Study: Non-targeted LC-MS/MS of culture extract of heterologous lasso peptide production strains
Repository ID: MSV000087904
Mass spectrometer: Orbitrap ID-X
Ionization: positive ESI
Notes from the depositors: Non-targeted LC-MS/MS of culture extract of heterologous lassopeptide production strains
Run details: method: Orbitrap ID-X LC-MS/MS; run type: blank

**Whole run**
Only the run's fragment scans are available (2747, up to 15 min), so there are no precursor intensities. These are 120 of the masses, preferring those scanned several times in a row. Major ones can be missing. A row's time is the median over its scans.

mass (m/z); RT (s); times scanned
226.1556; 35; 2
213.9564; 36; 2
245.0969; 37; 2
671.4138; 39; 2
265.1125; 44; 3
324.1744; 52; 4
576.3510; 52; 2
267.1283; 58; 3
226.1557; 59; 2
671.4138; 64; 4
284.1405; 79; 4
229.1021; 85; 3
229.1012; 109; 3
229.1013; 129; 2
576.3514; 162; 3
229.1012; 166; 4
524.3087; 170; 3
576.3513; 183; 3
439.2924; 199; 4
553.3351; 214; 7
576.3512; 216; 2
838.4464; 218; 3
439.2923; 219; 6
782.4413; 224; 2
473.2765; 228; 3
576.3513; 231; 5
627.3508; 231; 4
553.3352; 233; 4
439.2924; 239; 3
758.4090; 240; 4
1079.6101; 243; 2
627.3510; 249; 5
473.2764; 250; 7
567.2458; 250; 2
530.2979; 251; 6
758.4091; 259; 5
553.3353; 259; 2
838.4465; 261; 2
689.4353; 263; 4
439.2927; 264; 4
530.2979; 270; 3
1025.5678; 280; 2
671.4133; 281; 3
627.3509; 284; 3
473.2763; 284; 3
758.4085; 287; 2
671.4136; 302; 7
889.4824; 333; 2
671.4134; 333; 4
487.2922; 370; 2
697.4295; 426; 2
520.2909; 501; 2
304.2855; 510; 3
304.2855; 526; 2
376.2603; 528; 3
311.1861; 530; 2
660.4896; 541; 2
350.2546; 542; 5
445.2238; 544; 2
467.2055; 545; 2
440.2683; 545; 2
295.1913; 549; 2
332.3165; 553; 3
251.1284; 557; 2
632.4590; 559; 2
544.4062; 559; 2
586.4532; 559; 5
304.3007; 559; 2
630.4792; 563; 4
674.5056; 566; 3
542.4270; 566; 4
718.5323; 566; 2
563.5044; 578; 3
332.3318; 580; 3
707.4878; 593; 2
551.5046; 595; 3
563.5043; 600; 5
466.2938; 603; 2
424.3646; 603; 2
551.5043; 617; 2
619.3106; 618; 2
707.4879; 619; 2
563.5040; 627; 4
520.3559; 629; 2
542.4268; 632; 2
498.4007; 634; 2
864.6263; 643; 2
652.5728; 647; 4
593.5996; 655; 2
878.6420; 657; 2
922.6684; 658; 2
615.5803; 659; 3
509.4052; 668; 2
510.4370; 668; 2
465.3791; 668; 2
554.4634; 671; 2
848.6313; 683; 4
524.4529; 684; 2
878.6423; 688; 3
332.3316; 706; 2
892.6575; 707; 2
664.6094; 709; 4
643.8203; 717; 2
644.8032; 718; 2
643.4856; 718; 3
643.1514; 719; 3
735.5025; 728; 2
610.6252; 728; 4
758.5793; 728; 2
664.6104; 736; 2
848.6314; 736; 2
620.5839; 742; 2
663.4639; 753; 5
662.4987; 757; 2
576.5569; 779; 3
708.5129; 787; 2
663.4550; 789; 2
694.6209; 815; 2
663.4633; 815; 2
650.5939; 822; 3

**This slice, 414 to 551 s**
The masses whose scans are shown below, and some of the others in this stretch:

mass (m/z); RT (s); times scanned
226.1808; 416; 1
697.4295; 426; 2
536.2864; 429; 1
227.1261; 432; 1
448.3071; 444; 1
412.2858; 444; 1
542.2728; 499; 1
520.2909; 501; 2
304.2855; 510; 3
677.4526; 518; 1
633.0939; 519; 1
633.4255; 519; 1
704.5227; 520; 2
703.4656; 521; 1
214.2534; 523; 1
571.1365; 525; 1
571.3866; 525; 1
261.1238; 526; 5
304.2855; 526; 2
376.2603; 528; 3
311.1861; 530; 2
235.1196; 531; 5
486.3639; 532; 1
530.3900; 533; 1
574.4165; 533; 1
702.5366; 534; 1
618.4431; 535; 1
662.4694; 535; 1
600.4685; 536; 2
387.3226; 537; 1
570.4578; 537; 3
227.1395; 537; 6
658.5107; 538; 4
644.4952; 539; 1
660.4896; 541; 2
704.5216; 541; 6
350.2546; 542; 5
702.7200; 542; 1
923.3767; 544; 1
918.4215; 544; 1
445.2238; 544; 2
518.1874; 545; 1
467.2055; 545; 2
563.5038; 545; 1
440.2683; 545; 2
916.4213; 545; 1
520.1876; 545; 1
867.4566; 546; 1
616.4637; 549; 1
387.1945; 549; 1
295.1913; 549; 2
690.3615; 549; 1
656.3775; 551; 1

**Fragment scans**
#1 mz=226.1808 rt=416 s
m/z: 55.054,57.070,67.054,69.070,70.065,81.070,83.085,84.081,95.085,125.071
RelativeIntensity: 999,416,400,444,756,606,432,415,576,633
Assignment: Tentative composition C13H24NO2+. (p = 0.65).
Assigned peaks:
55.054 = C4H7+ loss of C9H17NO2
57.070 = C4H9+ loss of C9H15NO2
67.054 = C5H7+ loss of C8H17NO2
69.070 = C5H9+ loss of C8H15NO2
70.065 = C4H8N+ loss of C9H16O2
81.070 = C6H9+ loss of C7H15NO2
83.085 = C6H11+ loss of C7H13NO2
84.081 = C5H10N+ loss of C8H14O2
95.085 = C7H11+ loss of C6H13NO2

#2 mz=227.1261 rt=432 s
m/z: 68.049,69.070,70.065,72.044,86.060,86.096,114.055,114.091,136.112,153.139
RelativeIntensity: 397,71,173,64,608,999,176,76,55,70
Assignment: Formula candidates: C8H15N6O2+ 0.08. Small ions: 153.139 C9H17N2+, 136.112 C9H14N+, 86.096 C5H12N+, 70.065 C4H8N+, 69.070 C5H9+, 68.049 C4H6N+. Commonly read as 86.096 (leucine or isoleucine immonium), 70.065 (proline immonium), though other structures fit.

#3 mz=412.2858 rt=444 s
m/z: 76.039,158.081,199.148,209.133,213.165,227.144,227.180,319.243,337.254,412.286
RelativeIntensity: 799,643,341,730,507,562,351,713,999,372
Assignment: Ion C26H38NO3+, likely [M+H-2H2O]+ of C26H41NO5; structure open. (p = 0.90). Class: Steroids and steroid derivatives.
Assigned peaks:
76.039 = C2H6NO2+
158.081 = C7H12NO3+
199.148 = C15H19+
209.133 = C16H17+
213.165 = C16H21+ loss of C10H17NO3
227.144 = C16H19O+ loss of C10H19NO2
227.180 = C17H23+ loss of C9H15NO3
412.286 = precursor

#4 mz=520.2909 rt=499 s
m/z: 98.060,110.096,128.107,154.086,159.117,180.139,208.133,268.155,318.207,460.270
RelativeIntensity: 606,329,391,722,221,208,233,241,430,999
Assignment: Ion C28H42NO8+, likely [M+H]+ of C28H41NO8; structure open. (p = 0.88).
Assigned peaks:
98.060 = C5H8NO+
110.096 = C7H12N+
128.107 = C7H14NO+
154.086 = C8H12NO2+
159.117 = C12H15+
180.139 = C11H18NO+
208.133 = C12H18NO2+
268.155 = C14H22NO4+
318.207 = C19H28NO3+
460.270 = C26H38NO6+ loss of C2H4O2
Structure candidates, most likely first:
Thailanstatin D, CC(=O)OC(C)C=CC(=O)NC1CC(C)C(CC=C(C)C=CC2CC3(CO3)CC(CC(=O)O)O2)OC1C as [M+H]+: 0.20
CC(=O)OC(C)C=CC(=O)NC1CC(C)C(CC=C(C)C=CC2OC(CC(=O)O)CC(CO)C2O)OC1C as [M+H-H2O]+: 0.04
CC(=O)OC(C)C=CC(=O)NC1CC(C)C(CC=C(C)C=CC2OC(CC=O)CC3(CO3)C2O)OC1C as [M+H]+: 0.04
none of these: 0.72

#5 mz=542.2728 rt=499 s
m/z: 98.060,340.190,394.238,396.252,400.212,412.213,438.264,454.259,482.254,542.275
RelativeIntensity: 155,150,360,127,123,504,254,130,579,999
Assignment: Comes out with scan 4, and the two masses fit one molecule, C28H41NO8, as [M+H]+ there and [M+Na]+ here. [M+Na]+ of C28H41NO8; a weak lead is Thailanstatin D, CC(=O)OC(C)C=CC(=O)NC1CC(C)C(CC=C(C)C=CC2CC3(CO3)CC(CC(=O)O)O2)OC1C or something close to it. (p = 0.50).
Assigned peaks:
98.060 = C5H8NO+
340.190 = C21H26NO3+
394.238 = C25H32NO3+
396.252 = C25H34NO3+ loss of C3H7NaO5
400.212 = C23H30NO5+ loss of C5H11NaO3
412.213 = C24H30NO5+
438.264 = C27H36NO4+
454.259 = C27H36NO5+
482.254 = C28H36NO6+
542.275 = precursor
Structure candidates for C28H41NO8 [M+Na]+, most likely first:
Thailanstatin D, CC(=O)OC(C)C=CC(=O)NC1CC(C)C(CC=C(C)C=CC2CC3(CO3)CC(CC(=O)O)O2)OC1C: 0.28
Spliceostatin D, C=C1CC(CC(=O)O)OC(C=CC(C)=CCC2OC(C)C(NC(=O)C=CC(C)OC(C)=O)CC2C)C1O: 0.07
C=C1OC12CC(C)(O)OC(C=CC(C)=CCC1OC(C)C(NC(=O)C=CC(C)OC(C)=O)CC1C)C2O: 0.05
none of these: 0.60

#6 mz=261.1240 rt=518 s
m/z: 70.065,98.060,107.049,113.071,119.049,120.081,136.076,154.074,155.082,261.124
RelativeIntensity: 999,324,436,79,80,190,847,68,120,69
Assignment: C14H16N2O3, seen as [M+H]+. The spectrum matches cyclo(tyrosyl-prolyl), O=C1C(Cc2ccc(O)cc2)N=C(O)C2CCCN12 (MSI level 2). Class: Organic acids and derivatives / Carboxylic acids and derivatives.
Assigned peaks:
70.065 = C4H8N+ pyrrolinium (proline/pyrrolidine immonium)
98.060 = C5H8NO+ loss of C9H9NO2
107.049 = C7H7O+ hydroxybenzyl
113.071 = C5H9N2O+ loss of C9H8O2
119.049 = C8H7O+ loss of C6H10N2O2
136.076 = C8H10NO+ tyrosine immonium
155.082 = C7H11N2O2+ loss of C7H6O
261.124 = precursor

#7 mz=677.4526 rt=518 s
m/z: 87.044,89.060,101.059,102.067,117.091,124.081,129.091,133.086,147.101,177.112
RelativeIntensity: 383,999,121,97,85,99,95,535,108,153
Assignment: Small ions: 147.101 C7H15O3+, 129.091 C7H13O2+, 117.091 C6H13O2+, 101.059 C5H9O2+, 89.060 C4H9O2+, 87.044 C4H7O2+. Commonly read as 89.060 (polyethylene glycol unit), though other structures fit.

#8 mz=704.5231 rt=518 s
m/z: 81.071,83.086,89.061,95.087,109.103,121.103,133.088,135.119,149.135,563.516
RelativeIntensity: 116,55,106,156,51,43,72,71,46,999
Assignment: Ion formula C38H75NO8P+; adduct and structure open. (p = 0.91). Class: Glycerophospholipids.
Assigned peaks:
83.086 = C6H11+
563.516 = C33H72O4P+ loss of C5H3NO4

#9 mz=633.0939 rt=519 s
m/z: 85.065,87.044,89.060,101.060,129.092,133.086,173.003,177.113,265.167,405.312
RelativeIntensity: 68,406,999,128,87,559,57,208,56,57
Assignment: Small ions: 101.060 C5H9O2+, 89.060 C4H9O2+, 87.044 C4H7O2+, 85.065 C5H9O+. Commonly read as 89.060 (polyethylene glycol unit), though other structures fit.

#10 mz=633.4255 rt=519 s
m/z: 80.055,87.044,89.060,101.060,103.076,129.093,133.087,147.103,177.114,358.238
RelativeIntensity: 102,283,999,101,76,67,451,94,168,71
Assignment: Tentative composition C29H62NO13+. What was isolated is the M+1 isotope of that ion. (p = 0.72)

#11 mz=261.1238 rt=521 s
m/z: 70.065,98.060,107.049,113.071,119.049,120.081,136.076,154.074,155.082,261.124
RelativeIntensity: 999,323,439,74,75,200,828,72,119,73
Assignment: Level 2: cyclo(tyrosyl-prolyl) | C14H16N2O3 | [M+H]+ | O=C1C(Cc2ccc(O)cc2)N=C(O)C2CCCN12. Belongs to Carboxylic acids and derivatives.
Assigned peaks:
70.065 = C4H8N+ pyrrolinium (proline/pyrrolidine immonium)
98.060 = C5H8NO+ loss of C9H9NO2
107.049 = C7H7O+ hydroxybenzyl
113.071 = C5H9N2O+ loss of C9H8O2
119.049 = C8H7O+ loss of C6H10N2O2
136.076 = C8H10NO+ tyrosine immonium
155.082 = C7H11N2O2+ loss of C7H6O
261.124 = precursor

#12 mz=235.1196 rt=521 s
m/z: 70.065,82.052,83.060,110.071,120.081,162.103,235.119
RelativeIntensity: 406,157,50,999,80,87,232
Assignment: Level 2: Cyclo(his-pro) | C11H14N4O2 | [M+H]+ | O=C1NC(Cc2cnc[nH]2)C(=O)N2CCCC12. Class: Organic acids and derivatives > Carboxylic acids and derivatives.
Assigned peaks:
70.065 = C4H8N+ loss of C7H7N3O2
83.060 = C4H7N2+ loss of C7H8N2O2
110.071 = C5H8N3+ loss of C6H7NO2
162.103 = C9H12N3+ loss of C2H3NO2
235.119 = precursor

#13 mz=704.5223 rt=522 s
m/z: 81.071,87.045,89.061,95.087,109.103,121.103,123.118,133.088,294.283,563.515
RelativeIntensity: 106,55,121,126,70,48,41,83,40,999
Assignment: Ion formula C38H75NO8P+; adduct and structure open. (p = 0.91). Class: Glycerophospholipids.
Assigned peaks:
563.515 = C33H72O4P+ loss of C5H3NO4

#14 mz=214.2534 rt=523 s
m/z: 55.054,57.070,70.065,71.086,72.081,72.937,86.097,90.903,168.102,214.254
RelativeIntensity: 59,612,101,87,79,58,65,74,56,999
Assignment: Ion C14H32N+, likely [M+H]+ of C14H31N; structure open. (p = 0.88). Class: Organonitrogen compounds.
Assigned peaks:
55.054 = C4H7+
57.070 = C4H9+ loss of C10H23N
71.086 = C5H11+ loss of C9H21N
72.081 = C4H10N+ loss of C10H22
86.097 = C5H12N+ loss of C9H20
214.254 = precursor
Structure candidates for C14H31N [M+H]+, most likely first:
N-methyltridecan-1-amine, CCCCCCCCCCCCCNC: 0.16
none of these: 0.84

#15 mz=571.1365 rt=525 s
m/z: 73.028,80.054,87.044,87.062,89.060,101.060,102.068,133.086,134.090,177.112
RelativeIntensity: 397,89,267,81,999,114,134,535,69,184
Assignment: Formula candidates: C17H31O21+ 0.68; C30H23N2O10+ 0.11. If right, neutral C17H30O21, [M+H]+. Assuming C17H31O21+: fragments: 101.060 C5H9O2+, 89.060 C4H9O2+, 87.044 C4H7O2+, 73.028 C3H5O2+.

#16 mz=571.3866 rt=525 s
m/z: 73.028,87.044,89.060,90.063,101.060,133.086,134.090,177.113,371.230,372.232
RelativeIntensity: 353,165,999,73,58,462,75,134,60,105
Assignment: Formula candidates: C31H55O9+ 0.15. Small ions: 101.060 C5H9O2+, 89.060 C4H9O2+, 87.044 C4H7O2+, 73.028 C3H5O2+. Commonly read as 89.060 (polyethylene glycol unit), though other structures fit.

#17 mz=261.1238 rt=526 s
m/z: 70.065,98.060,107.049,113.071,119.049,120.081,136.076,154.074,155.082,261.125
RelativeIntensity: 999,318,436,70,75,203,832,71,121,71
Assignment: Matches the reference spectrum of cyclo(tyrosyl-prolyl). Formula C14H16N2O3, ion [M+H]+, structure O=C1C(Cc2ccc(O)cc2)N=C(O)C2CCCN12. Belongs to Organic acids and derivatives / Carboxylic acids and derivatives.
Assigned peaks:
70.065 = C4H8N+ pyrrolinium (proline/pyrrolidine immonium)
98.060 = C5H8NO+ loss of C9H9NO2
107.049 = C7H7O+ hydroxybenzyl
113.071 = C5H9N2O+ loss of C9H8O2
119.049 = C8H7O+ loss of C6H10N2O2
136.076 = C8H10NO+ tyrosine immonium
155.082 = C7H11N2O2+ loss of C7H6O
261.125 = precursor

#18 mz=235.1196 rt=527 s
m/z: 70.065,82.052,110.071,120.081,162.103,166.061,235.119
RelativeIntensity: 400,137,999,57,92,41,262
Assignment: [M+H]+ of Cyclo(his-pro) (C11H14N4O2); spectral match. O=C1NC(Cc2cnc[nH]2)C(=O)N2CCCC12. (Carboxylic acids and derivatives).
Assigned peaks:
70.065 = C4H8N+ loss of C7H7N3O2
110.071 = C5H8N3+ loss of C6H7NO2
162.103 = C9H12N3+ loss of C2H3NO2
166.061 = C7H8N3O2+ loss of C4H7N
235.119 = precursor

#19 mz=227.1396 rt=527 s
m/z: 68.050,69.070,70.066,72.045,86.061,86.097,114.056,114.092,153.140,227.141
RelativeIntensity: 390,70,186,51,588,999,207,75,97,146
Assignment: Tentative: cyclo(L-Leu-L-4-Hyp) (C11H18N2O3, [M+H]+), CC(C)CC1NC(=O)C2CC(O)CN2C1=O, or a close isomer. Belongs to Organic acids and derivatives > Carboxylic acids and derivatives.
Assigned peaks:
68.050 = C4H6N+ loss of C7H13NO3
69.070 = C5H9+ loss of C6H10N2O3
70.066 = C4H8N+ loss of C7H11NO3
72.045 = C3H6NO+ loss of C8H13NO2
86.061 = C4H8NO+ loss of C7H11NO2
86.097 = C5H12N+ loss of C6H7NO3
114.056 = C5H8NO2+ loss of C6H11NO
114.092 = C6H12NO+ loss of C5H7NO2
227.141 = precursor

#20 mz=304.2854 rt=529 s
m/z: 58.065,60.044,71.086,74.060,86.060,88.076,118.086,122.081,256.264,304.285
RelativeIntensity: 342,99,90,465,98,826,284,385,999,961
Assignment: Ion formula C17H38NO3+; adduct and structure open. (p = 0.98). Class: Organonitrogen compounds.
Assigned peaks:
58.065 = C3H8N+
60.044 = C2H6NO+
71.086 = C5H11+
74.060 = C3H8NO+
86.060 = C4H8NO+
88.076 = C4H10NO+
118.086 = C5H12NO2+ loss of C12H26O
122.081 = C4H12NO3+ loss of C13H26
256.264 = C16H34NO+ loss of CH4O2
304.285 = precursor

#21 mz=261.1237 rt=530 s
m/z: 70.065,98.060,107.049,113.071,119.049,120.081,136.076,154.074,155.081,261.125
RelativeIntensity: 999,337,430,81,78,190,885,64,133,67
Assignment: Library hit: cyclo(tyrosyl-prolyl); C14H16N2O3; [M+H]+; c1cc(O)ccc1CC1N=C(O)C2CCCN2C1=O. (Organic acids and derivatives > Carboxylic acids and derivatives).
Assigned peaks:
70.065 = C4H8N+ pyrrolinium (proline/pyrrolidine immonium)
98.060 = C5H8NO+ loss of C9H9NO2
107.049 = C7H7O+ hydroxybenzyl
113.071 = C5H9N2O+ loss of C9H8O2
119.049 = C8H7O+ loss of C6H10N2O2
136.076 = C8H10NO+ tyrosine immonium
155.081 = C7H11N2O2+ loss of C7H6O
261.125 = precursor

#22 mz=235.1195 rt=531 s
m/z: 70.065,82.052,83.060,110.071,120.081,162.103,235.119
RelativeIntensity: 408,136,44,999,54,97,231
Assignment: Putatively Cyclo(his-pro) (C11H14N4O2, [M+H]+): c1(CC2NC(=O)C3CCCN3C2=O)cnc[nH]1. Belongs to Organic acids and derivatives > Carboxylic acids and derivatives.
Assigned peaks:
70.065 = C4H8N+ loss of C7H7N3O2
83.060 = C4H7N2+ loss of C7H8N2O2
110.071 = C5H8N3+ loss of C6H7NO2
162.103 = C9H12N3+ loss of C2H3NO2
235.119 = precursor

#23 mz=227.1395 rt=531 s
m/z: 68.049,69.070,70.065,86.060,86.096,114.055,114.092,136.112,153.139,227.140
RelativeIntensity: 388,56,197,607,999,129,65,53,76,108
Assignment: C11H18N2O3, [M+H]+: cyclo(L-Leu-L-4-Hyp) or an isomer (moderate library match). CC(C)CC1NC(=O)C2CC(O)CN2C1=O. Belongs to Carboxylic acids and derivatives.
Assigned peaks:
68.049 = C4H6N+ loss of C7H13NO3
69.070 = C5H9+ loss of C6H10N2O3
70.065 = C4H8N+ loss of C7H11NO3
86.060 = C4H8NO+ loss of C7H11NO2
86.096 = C5H12N+ loss of C6H7NO3
114.055 = C5H8NO2+ loss of C6H11NO
114.092 = C6H12NO+ loss of C5H7NO2
136.112 = C9H14N+ loss of C2H5NO3
153.139 = C9H17N2+ loss of C2H2O3
227.140 = precursor

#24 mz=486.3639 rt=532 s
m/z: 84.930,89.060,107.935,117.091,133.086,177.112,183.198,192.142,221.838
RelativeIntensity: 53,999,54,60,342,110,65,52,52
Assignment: [M+NH4]+ of C23H48O9; best candidate, uncertain: CCCCCCCOCCOCCOCCOCCOCCOCCOCCOCCO. (p = 0.50). Class: Organooxygen compounds.
Assigned peaks:
89.060 = C4H9O2+
117.091 = C6H13O2+
Structure candidates for C23H48O9 [M+NH4]+, most likely first:
CCCCCCCOCCOCCOCCOCCOCCOCCOCCOCCO: 0.50
CCC(C)CCCOCCOCCOCCOCCOCCOCCOCCOCCO: 0.07
none of these: 0.43

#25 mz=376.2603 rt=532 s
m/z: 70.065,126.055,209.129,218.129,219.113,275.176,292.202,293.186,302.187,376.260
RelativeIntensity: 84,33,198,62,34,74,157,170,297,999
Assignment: [M+H]+ of C21H33N3O3; best candidate, uncertain: CC(C)(C)C(=O)Nc1cc(NC(=O)C(C)(C)C)cc(NC(=O)C(C)(C)C)c1. (p = 0.69). Class: Benzene and substituted derivatives.
Assigned peaks:
70.065 = C4H8N+
126.055 = C6H8NO2+
209.129 = C11H17N2O2+ loss of C10H17NO
218.129 = C12H16N3O+ loss of C9H18O2
219.113 = C12H15N2O2+ loss of C9H19NO
275.176 = C16H23N2O2+ loss of C5H11NO
292.202 = C16H26N3O2+ loss of C5H8O
293.186 = C16H25N2O3+ loss of C5H9N
302.187 = C17H24N3O2+ loss of C4H10O
376.260 = precursor
Structure candidates for C21H33N3O3 [M+H]+, most likely first:
CC(C)(C)C(=O)Nc1cc(NC(=O)C(C)(C)C)cc(NC(=O)C(C)(C)C)c1: 0.69
none of these: 0.31

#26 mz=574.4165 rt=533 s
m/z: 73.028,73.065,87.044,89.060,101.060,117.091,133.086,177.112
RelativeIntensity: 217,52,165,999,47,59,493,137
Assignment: [M+NH4]+ of C27H56O11; best candidate, uncertain: CCCCCCCOCCOCCOCCOCCOCCOCCOCCOCCOCCOCCO. (p = 0.51). Class: Organooxygen compounds.
Assigned peaks:
73.028 = C3H5O2+
73.065 = C4H9O+
87.044 = C4H7O2+
89.060 = C4H9O2+
101.060 = C5H9O2+
117.091 = C6H13O2+
Structure candidates for C27H56O11 [M+NH4]+, most likely first:
CCCCCCCOCCOCCOCCOCCOCCOCCOCCOCCOCCOCCO: 0.51
none of these: 0.49

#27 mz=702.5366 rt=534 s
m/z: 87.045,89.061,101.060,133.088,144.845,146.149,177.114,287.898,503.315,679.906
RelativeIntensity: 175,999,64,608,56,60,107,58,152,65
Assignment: Tentative composition C35H76NO12+.

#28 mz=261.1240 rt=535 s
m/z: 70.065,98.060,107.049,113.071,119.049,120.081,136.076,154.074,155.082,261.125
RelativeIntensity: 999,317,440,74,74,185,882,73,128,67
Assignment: cyclo(tyrosyl-prolyl), C14H16N2O3, [M+H]+, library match (level 2). SMILES O=C1C(Cc2ccc(O)cc2)N=C(O)C2CCCN12. Belongs to Organic acids and derivatives / Carboxylic acids and derivatives.
Assigned peaks:
70.065 = C4H8N+ pyrrolinium (proline/pyrrolidine immonium)
98.060 = C5H8NO+ loss of C9H9NO2
107.049 = C7H7O+ hydroxybenzyl
113.071 = C5H9N2O+ loss of C9H8O2
119.049 = C8H7O+ loss of C6H10N2O2
136.076 = C8H10NO+ tyrosine immonium
155.082 = C7H11N2O2+ loss of C7H6O
261.125 = precursor

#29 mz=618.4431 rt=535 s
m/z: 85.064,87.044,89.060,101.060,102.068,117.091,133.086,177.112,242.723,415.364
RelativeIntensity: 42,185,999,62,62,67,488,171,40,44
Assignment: Ion C29H64NO12+, likely [M+NH4]+ of C29H60O12; structure open. (p = 0.86). Class: Organooxygen compounds.
Assigned peaks:
85.064 = C5H9O+
87.044 = C4H7O2+
89.060 = C4H9O2+
101.060 = C5H9O2+
117.091 = C6H13O2+
Structure candidates for C29H60O12 [M+NH4]+, most likely first:
CC(CO)OCC(C)OCC(C)OCC(C)OCC(C)OCC(C)OCC(C)OCCOCCOCCOCCO (in silico): 0.10
none of these: 0.90

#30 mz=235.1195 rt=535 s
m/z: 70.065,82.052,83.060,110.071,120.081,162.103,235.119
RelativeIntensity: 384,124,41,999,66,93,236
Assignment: Cyclo(his-pro), C11H14N4O2, [M+H]+, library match (level 2). SMILES O=C1NC(Cc2cnc[nH]2)C(=O)N2CCCC12. (Organic acids and derivatives > Carboxylic acids and derivatives).
Assigned peaks:
70.065 = C4H8N+ loss of C7H7N3O2
83.060 = C4H7N2+ loss of C7H8N2O2
110.071 = C5H8N3+ loss of C6H7NO2
162.103 = C9H12N3+ loss of C2H3NO2
235.119 = precursor

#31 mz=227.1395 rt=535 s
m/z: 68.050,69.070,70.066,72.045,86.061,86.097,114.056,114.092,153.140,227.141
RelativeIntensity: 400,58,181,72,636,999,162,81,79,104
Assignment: Formula C11H18N2O3, ion [M+H]+. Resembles cyclo(L-Leu-L-4-Hyp) (CC(C)CC1NC(=O)C2CC(O)CN2C1=O) but not peak for peak; possibly an isomer. (Carboxylic acids and derivatives).
Assigned peaks:
68.050 = C4H6N+ loss of C7H13NO3
69.070 = C5H9+ loss of C6H10N2O3
70.066 = C4H8N+ loss of C7H11NO3
72.045 = C3H6NO+ loss of C8H13NO2
86.061 = C4H8NO+ loss of C7H11NO2
86.097 = C5H12N+ loss of C6H7NO3
114.056 = C5H8NO2+ loss of C6H11NO
114.092 = C6H12NO+ loss of C5H7NO2
227.141 = precursor

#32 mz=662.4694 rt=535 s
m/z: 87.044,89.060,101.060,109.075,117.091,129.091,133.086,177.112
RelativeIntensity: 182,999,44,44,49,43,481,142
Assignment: Ion C31H68NO13+, likely [M+NH4]+ of C31H64O13; structure open. (p = 0.73).
Assigned peaks:
87.044 = C4H7O2+
89.060 = C4H9O2+
101.060 = C5H9O2+
117.091 = C6H13O2+
129.091 = C7H13O2+
Structure candidates for C31H64O13 [M+NH4]+, most likely first:
CCCCCCCOCCOCCOCCOCCOCCOCCOCCOCCOCCOCCOCCOCCO: 0.19
CC(CO)OCC(C)OCC(C)OCC(C)OCC(C)OCC(C)OCC(C)OCCOCCOCCOCCOCCO (in silico): 0.07
none of these: 0.74

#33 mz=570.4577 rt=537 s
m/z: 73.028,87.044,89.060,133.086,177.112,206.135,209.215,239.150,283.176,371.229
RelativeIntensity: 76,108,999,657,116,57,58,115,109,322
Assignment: Ion C29H64NO9+, likely [M+NH4]+ of C29H60O9; structure open. (p = 0.94). Class: Organooxygen compounds.
Assigned peaks:
73.028 = C3H5O2+
87.044 = C4H7O2+
89.060 = C4H9O2+
371.229 = C16H35O9+ loss of C13H29N
Structure candidates for C29H60O9 [M+NH4]+, most likely first:
CCCCCCCCCCCC(C)OCCOCCOCCOCCOCCOCCOCCOCCO: 0.26
CCCCCCCCCCCCCOCCOCCOCCOCCOCCOCCOCCOCCO: 0.14
CCCCCCCCCCC(CC)OCCOCCOCCOCCOCCOCCOCCOCCO (in silico): 0.04
CCCCCCC(CCCCCC)OCCOCCOCCOCCOCCOCCOCCOCCO (in silico): 0.03
none of these: 0.53

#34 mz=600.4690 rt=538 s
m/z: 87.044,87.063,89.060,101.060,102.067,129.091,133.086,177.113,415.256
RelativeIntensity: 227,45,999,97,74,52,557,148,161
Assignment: Likely Polidocanol, CCCCCCCCCCCCOCCOCCOCCOCCOCCOCCOCCOCCOCCO or a close isomer (C30H62O10, [M+NH4]+). (p = 0.84). Class: Organooxygen compounds.
Assigned peaks:
87.044 = C4H7O2+
89.060 = C4H9O2+
101.060 = C5H9O2+
129.091 = C7H13O2+

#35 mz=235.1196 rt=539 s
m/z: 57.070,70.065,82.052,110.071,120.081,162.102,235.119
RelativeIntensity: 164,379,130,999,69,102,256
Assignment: Neutral formula C11H14N4O2 ([M+H]+); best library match Cyclo(his-pro), SMILES O=C1NC(Cc2cnc[nH]2)C(=O)N2CCCC12. Class: Organic acids and derivatives / Carboxylic acids and derivatives.
Assigned peaks:
70.065 = C4H8N+ loss of C7H7N3O2
110.071 = C5H8N3+ loss of C6H7NO2
162.102 = C9H12N3+ loss of C2H3NO2
235.119 = precursor

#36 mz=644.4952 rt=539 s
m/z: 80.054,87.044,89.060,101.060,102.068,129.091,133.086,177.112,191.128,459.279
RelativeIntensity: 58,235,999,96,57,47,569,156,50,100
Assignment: Ion C32H70NO11+, likely [M+NH4]+ of C32H66O11; structure open. (p = 0.87). Class: Organooxygen compounds.
Assigned peaks:
87.044 = C4H7O2+
89.060 = C4H9O2+
101.060 = C5H9O2+
129.091 = C7H13O2+
191.128 = C9H19O4+
459.279 = C20H43O11+ loss of C12H27N
Structure candidates for C32H66O11 [M+NH4]+, most likely first:
CCCCCCCCCCCCOCCOCCOCCOCCOCCOCCOCCOCCOCCOCCO: 0.37
CC(C)CC(C)CC(CC(C)C)OCCOCCOCCOCCOCCOCCOCCOCCOCCOCCO: 0.06
CCCCCCCCCCC(C)OCCOCCOCCOCCOCCOCCOCCOCCOCCOCCO (in silico): 0.04
none of these: 0.53

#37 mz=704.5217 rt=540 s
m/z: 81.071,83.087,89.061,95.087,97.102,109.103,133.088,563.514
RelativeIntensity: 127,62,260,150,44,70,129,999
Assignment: Ion C38H75NO8P+, likely [M+H]+ of C38H74NO8P; structure open. (p = 0.83). Class: Glycerophospholipids.
Assigned peaks:
97.102 = C7H13+
563.514 = C33H72O4P+ loss of C5H3NO4
Structure candidates for C38H74NO8P [M+H]+, most likely first:
CCCCCCCCCCCCCCCC(=O)OCC(COP(=O)(O)OCCN)OC(=O)CCCCCCCC1CC1CCCCCC: 0.11
CCCCCCCCCCCCCCCC(=O)OC(COC(=O)CCCCCCCC1CC1CCCCCC)COP(=O)(O)OCCN: 0.05
none of these: 0.84

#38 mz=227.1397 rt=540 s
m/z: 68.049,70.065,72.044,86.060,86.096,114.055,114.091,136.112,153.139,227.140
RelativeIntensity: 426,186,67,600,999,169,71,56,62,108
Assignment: [M+H]+ of C11H18N2O3. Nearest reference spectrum cyclo(L-Leu-L-4-Hyp), CC(C)CC1NC(=O)C2CC(O)CN2C1=O; the fit is partial, so an isomer is as likely. Class: Organic acids and derivatives / Carboxylic acids and derivatives.
Assigned peaks:
68.049 = C4H6N+ loss of C7H13NO3
70.065 = C4H8N+ loss of C7H11NO3
72.044 = C3H6NO+ loss of C8H13NO2
86.060 = C4H8NO+ loss of C7H11NO2
86.096 = C5H12N+ loss of C6H7NO3
114.055 = C5H8NO2+ loss of C6H11NO
114.091 = C6H12NO+ loss of C5H7NO2
136.112 = C9H14N+ loss of C2H5NO3
153.139 = C9H17N2+ loss of C2H2O3
227.140 = precursor

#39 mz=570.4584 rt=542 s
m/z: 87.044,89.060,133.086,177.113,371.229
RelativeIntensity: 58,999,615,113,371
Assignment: Ion C29H64NO9+, likely [M+NH4]+ of C29H60O9; structure open. (p = 0.96). Class: Organooxygen compounds.
Assigned peaks:
87.044 = C4H7O2+
89.060 = C4H9O2+
Structure candidates for C29H60O9 [M+NH4]+, most likely first:
CCCCCCCCCCCC(C)OCCOCCOCCOCCOCCOCCOCCOCCO: 0.26
CCCCCCCCCCCCCOCCOCCOCCOCCOCCOCCOCCOCCO: 0.14
CCCCCCCCCCC(CC)OCCOCCOCCOCCOCCOCCOCCOCCO (in silico): 0.04
CCCCCCC(CCCCCC)OCCOCCOCCOCCOCCOCCOCCOCCO (in silico): 0.03
none of these: 0.53

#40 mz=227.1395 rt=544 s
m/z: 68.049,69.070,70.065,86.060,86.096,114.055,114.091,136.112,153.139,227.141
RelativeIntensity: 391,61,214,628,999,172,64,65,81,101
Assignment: Formula C11H18N2O3, ion [M+H]+. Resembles cyclo(L-Leu-L-4-Hyp) (CC(C)CC1NC(=O)C2CC(O)CN2C1=O) but not peak for peak; possibly an isomer. Belongs to Organic acids and derivatives / Carboxylic acids and derivatives.
Assigned peaks:
68.049 = C4H6N+ loss of C7H13NO3
69.070 = C5H9+ loss of C6H10N2O3
70.065 = C4H8N+ loss of C7H11NO3
86.060 = C4H8NO+ loss of C7H11NO2
86.096 = C5H12N+ loss of C6H7NO3
114.055 = C5H8NO2+ loss of C6H11NO
114.091 = C6H12NO+ loss of C5H7NO2
136.112 = C9H14N+ loss of C2H5NO3
153.139 = C9H17N2+ loss of C2H2O3
227.141 = precursor

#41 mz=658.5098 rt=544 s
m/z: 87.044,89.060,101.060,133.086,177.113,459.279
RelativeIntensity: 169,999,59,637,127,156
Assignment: Ion C33H72NO11+, likely [M+NH4]+ of C33H68O11; structure open. (p = 0.77). Class: Organooxygen compounds.
Assigned peaks:
87.044 = C4H7O2+
89.060 = C4H9O2+
101.060 = C5H9O2+
459.279 = C20H43O11+ loss of C13H29N
Structure candidates for C33H68O11 [M+NH4]+, most likely first:
C13-Alcohol-10-ethoxylate, CCCCCCCCCCCCCOCCOCCOCCOCCOCCOCCOCCOCCOCCOCCO: 0.23
CCCCCCCCCCCC(C)OCCOCCOCCOCCOCCOCCOCCOCCOCCOCCO: 0.20
CC(C)CCCCCCCCCCOCCOCCOCCOCCOCCOCCOCCOCCOCCOCCO: 0.05
none of these: 0.52

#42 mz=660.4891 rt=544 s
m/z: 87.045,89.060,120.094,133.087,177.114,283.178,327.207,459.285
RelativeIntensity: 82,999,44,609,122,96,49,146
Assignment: Tentative composition C32H70NO12+. This scan alone may not settle the call. (p = 0.69).
Assigned peaks:
87.045 = C4H7O2+
89.060 = C4H9O2+

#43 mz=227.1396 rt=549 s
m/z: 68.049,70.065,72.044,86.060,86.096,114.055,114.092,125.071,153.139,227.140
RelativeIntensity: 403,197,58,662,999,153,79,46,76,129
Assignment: Tentative: cyclo(L-Leu-L-4-Hyp) (C11H18N2O3, [M+H]+), CC(C)CC1NC(=O)C2CC(O)CN2C1=O, or a close isomer. Belongs to Organic acids and derivatives > Carboxylic acids and derivatives.
Assigned peaks:
68.049 = C4H6N+ loss of C7H13NO3
70.065 = C4H8N+ loss of C7H11NO3
72.044 = C3H6NO+ loss of C8H13NO2
86.060 = C4H8NO+ loss of C7H11NO2
86.096 = C5H12N+ loss of C6H7NO3
114.055 = C5H8NO2+ loss of C6H11NO
114.092 = C6H12NO+ loss of C5H7NO2
153.139 = C9H17N2+ loss of C2H2O3
227.140 = precursor

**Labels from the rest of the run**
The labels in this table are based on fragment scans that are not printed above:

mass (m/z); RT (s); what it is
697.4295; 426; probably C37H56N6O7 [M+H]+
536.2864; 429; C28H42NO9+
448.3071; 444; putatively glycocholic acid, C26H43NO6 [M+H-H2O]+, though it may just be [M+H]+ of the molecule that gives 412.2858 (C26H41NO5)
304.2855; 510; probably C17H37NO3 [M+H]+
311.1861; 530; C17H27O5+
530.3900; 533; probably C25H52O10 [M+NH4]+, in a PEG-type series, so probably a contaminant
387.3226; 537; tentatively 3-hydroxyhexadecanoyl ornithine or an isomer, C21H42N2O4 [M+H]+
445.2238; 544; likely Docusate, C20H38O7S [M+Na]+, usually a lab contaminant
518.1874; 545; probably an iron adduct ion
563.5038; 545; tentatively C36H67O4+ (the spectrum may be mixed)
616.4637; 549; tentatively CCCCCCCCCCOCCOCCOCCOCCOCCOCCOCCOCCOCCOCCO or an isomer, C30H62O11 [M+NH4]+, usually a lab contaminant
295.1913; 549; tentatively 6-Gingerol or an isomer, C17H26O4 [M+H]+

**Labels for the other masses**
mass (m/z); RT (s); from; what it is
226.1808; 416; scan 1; tentatively C13H24NO2+
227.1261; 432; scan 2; unknown
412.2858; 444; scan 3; probably C26H41NO5 [M+H-2H2O]+
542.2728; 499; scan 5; tentatively Thailanstatin D or an isomer, C28H41NO8 [M+Na]+
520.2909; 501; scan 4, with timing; probably [M+H]+ of the molecule that gives 542.2728 (tentatively Thailanstatin D or an isomer)
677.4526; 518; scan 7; unknown
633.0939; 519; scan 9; unknown
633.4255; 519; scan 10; perhaps an isotope peak of C29H62NO13+
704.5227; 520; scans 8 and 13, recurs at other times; C38H75NO8P+ (perhaps background, or a peak's tail)
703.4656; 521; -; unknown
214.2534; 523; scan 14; probably C14H31N [M+H]+
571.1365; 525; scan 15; unknown
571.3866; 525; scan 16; unknown
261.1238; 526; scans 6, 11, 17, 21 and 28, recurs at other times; putatively cyclo(tyrosyl-prolyl), C14H16N2O3 [M+H]+ (perhaps background, or a peak's tail)
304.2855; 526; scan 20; C17H38NO3+
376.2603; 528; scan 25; tentatively CC(C)(C)C(=O)Nc1cc(NC(=O)C(C)(C)C)cc(NC(=O)C(C)(C)C)c1, C21H33N3O3 [M+H]+, usually a lab contaminant
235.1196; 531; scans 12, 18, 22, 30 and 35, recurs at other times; putatively Cyclo(his-pro), C11H14N4O2 [M+H]+ (perhaps background, or a peak's tail)
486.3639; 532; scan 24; tentatively CCCCCCCOCCOCCOCCOCCOCCOCCOCCOCCO, C23H48O9 [M+NH4]+, usually a lab contaminant
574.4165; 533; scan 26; tentatively CCCCCCCOCCOCCOCCOCCOCCOCCOCCOCCOCCOCCO, C27H56O11 [M+NH4]+, usually a lab contaminant
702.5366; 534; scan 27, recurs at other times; tentatively C35H76NO12+ (perhaps background, or a peak's tail)
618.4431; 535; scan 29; probably C29H60O12 [M+NH4]+, in a PEG-type series, so probably a contaminant
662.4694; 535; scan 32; probably C31H64O13 [M+NH4]+, in a PEG-type series, so probably a contaminant
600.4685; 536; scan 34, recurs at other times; likely Polidocanol or an isomer, C30H62O10 [M+NH4]+, usually a lab contaminant (perhaps background, or a peak's tail)
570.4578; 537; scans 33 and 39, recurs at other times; probably C29H60O9 [M+NH4]+ (perhaps background, or a peak's tail)
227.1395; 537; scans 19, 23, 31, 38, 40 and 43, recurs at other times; tentatively cyclo(L-Leu-L-4-Hyp) or an isomer, C11H18N2O3 [M+H]+ (perhaps background, or a peak's tail)
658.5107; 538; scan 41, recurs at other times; probably C33H68O11 [M+NH4]+ (perhaps background, or a peak's tail)
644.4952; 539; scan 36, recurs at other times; probably C32H66O11 [M+NH4]+ (perhaps background, or a peak's tail)
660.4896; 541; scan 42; tentatively C32H70NO12+
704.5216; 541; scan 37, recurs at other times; probably C38H74NO8P [M+H]+ (perhaps background, or a peak's tail)
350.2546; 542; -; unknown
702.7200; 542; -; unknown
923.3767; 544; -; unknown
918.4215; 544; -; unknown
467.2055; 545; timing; probably [M+2Na-H]+ of the molecule that gives 445.2238 (likely Docusate), usually a lab contaminant
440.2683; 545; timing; probably [M+NH4]+ of the molecule that gives 445.2238 (likely Docusate), usually a lab contaminant
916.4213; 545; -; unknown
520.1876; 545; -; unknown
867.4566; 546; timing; probably [2M+Na]+ of the molecule that gives 445.2238 (likely Docusate), usually a lab contaminant
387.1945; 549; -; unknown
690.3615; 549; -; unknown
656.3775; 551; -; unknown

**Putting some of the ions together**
- At 499 s, 2 masses probably come from one molecule, tentatively Thailanstatin D or an isomer (C28H41NO8): 542.2728 [M+Na]+ and 520.2909 [M+H]+.
- At 544 s, 4 masses probably come from one molecule, likely Docusate (C20H38O7S), usually a lab contaminant: 445.2238 [M+Na]+, 440.2683 [M+NH4]+, 467.2055 [M+2Na-H]+ and 867.4566 [2M+Na]+.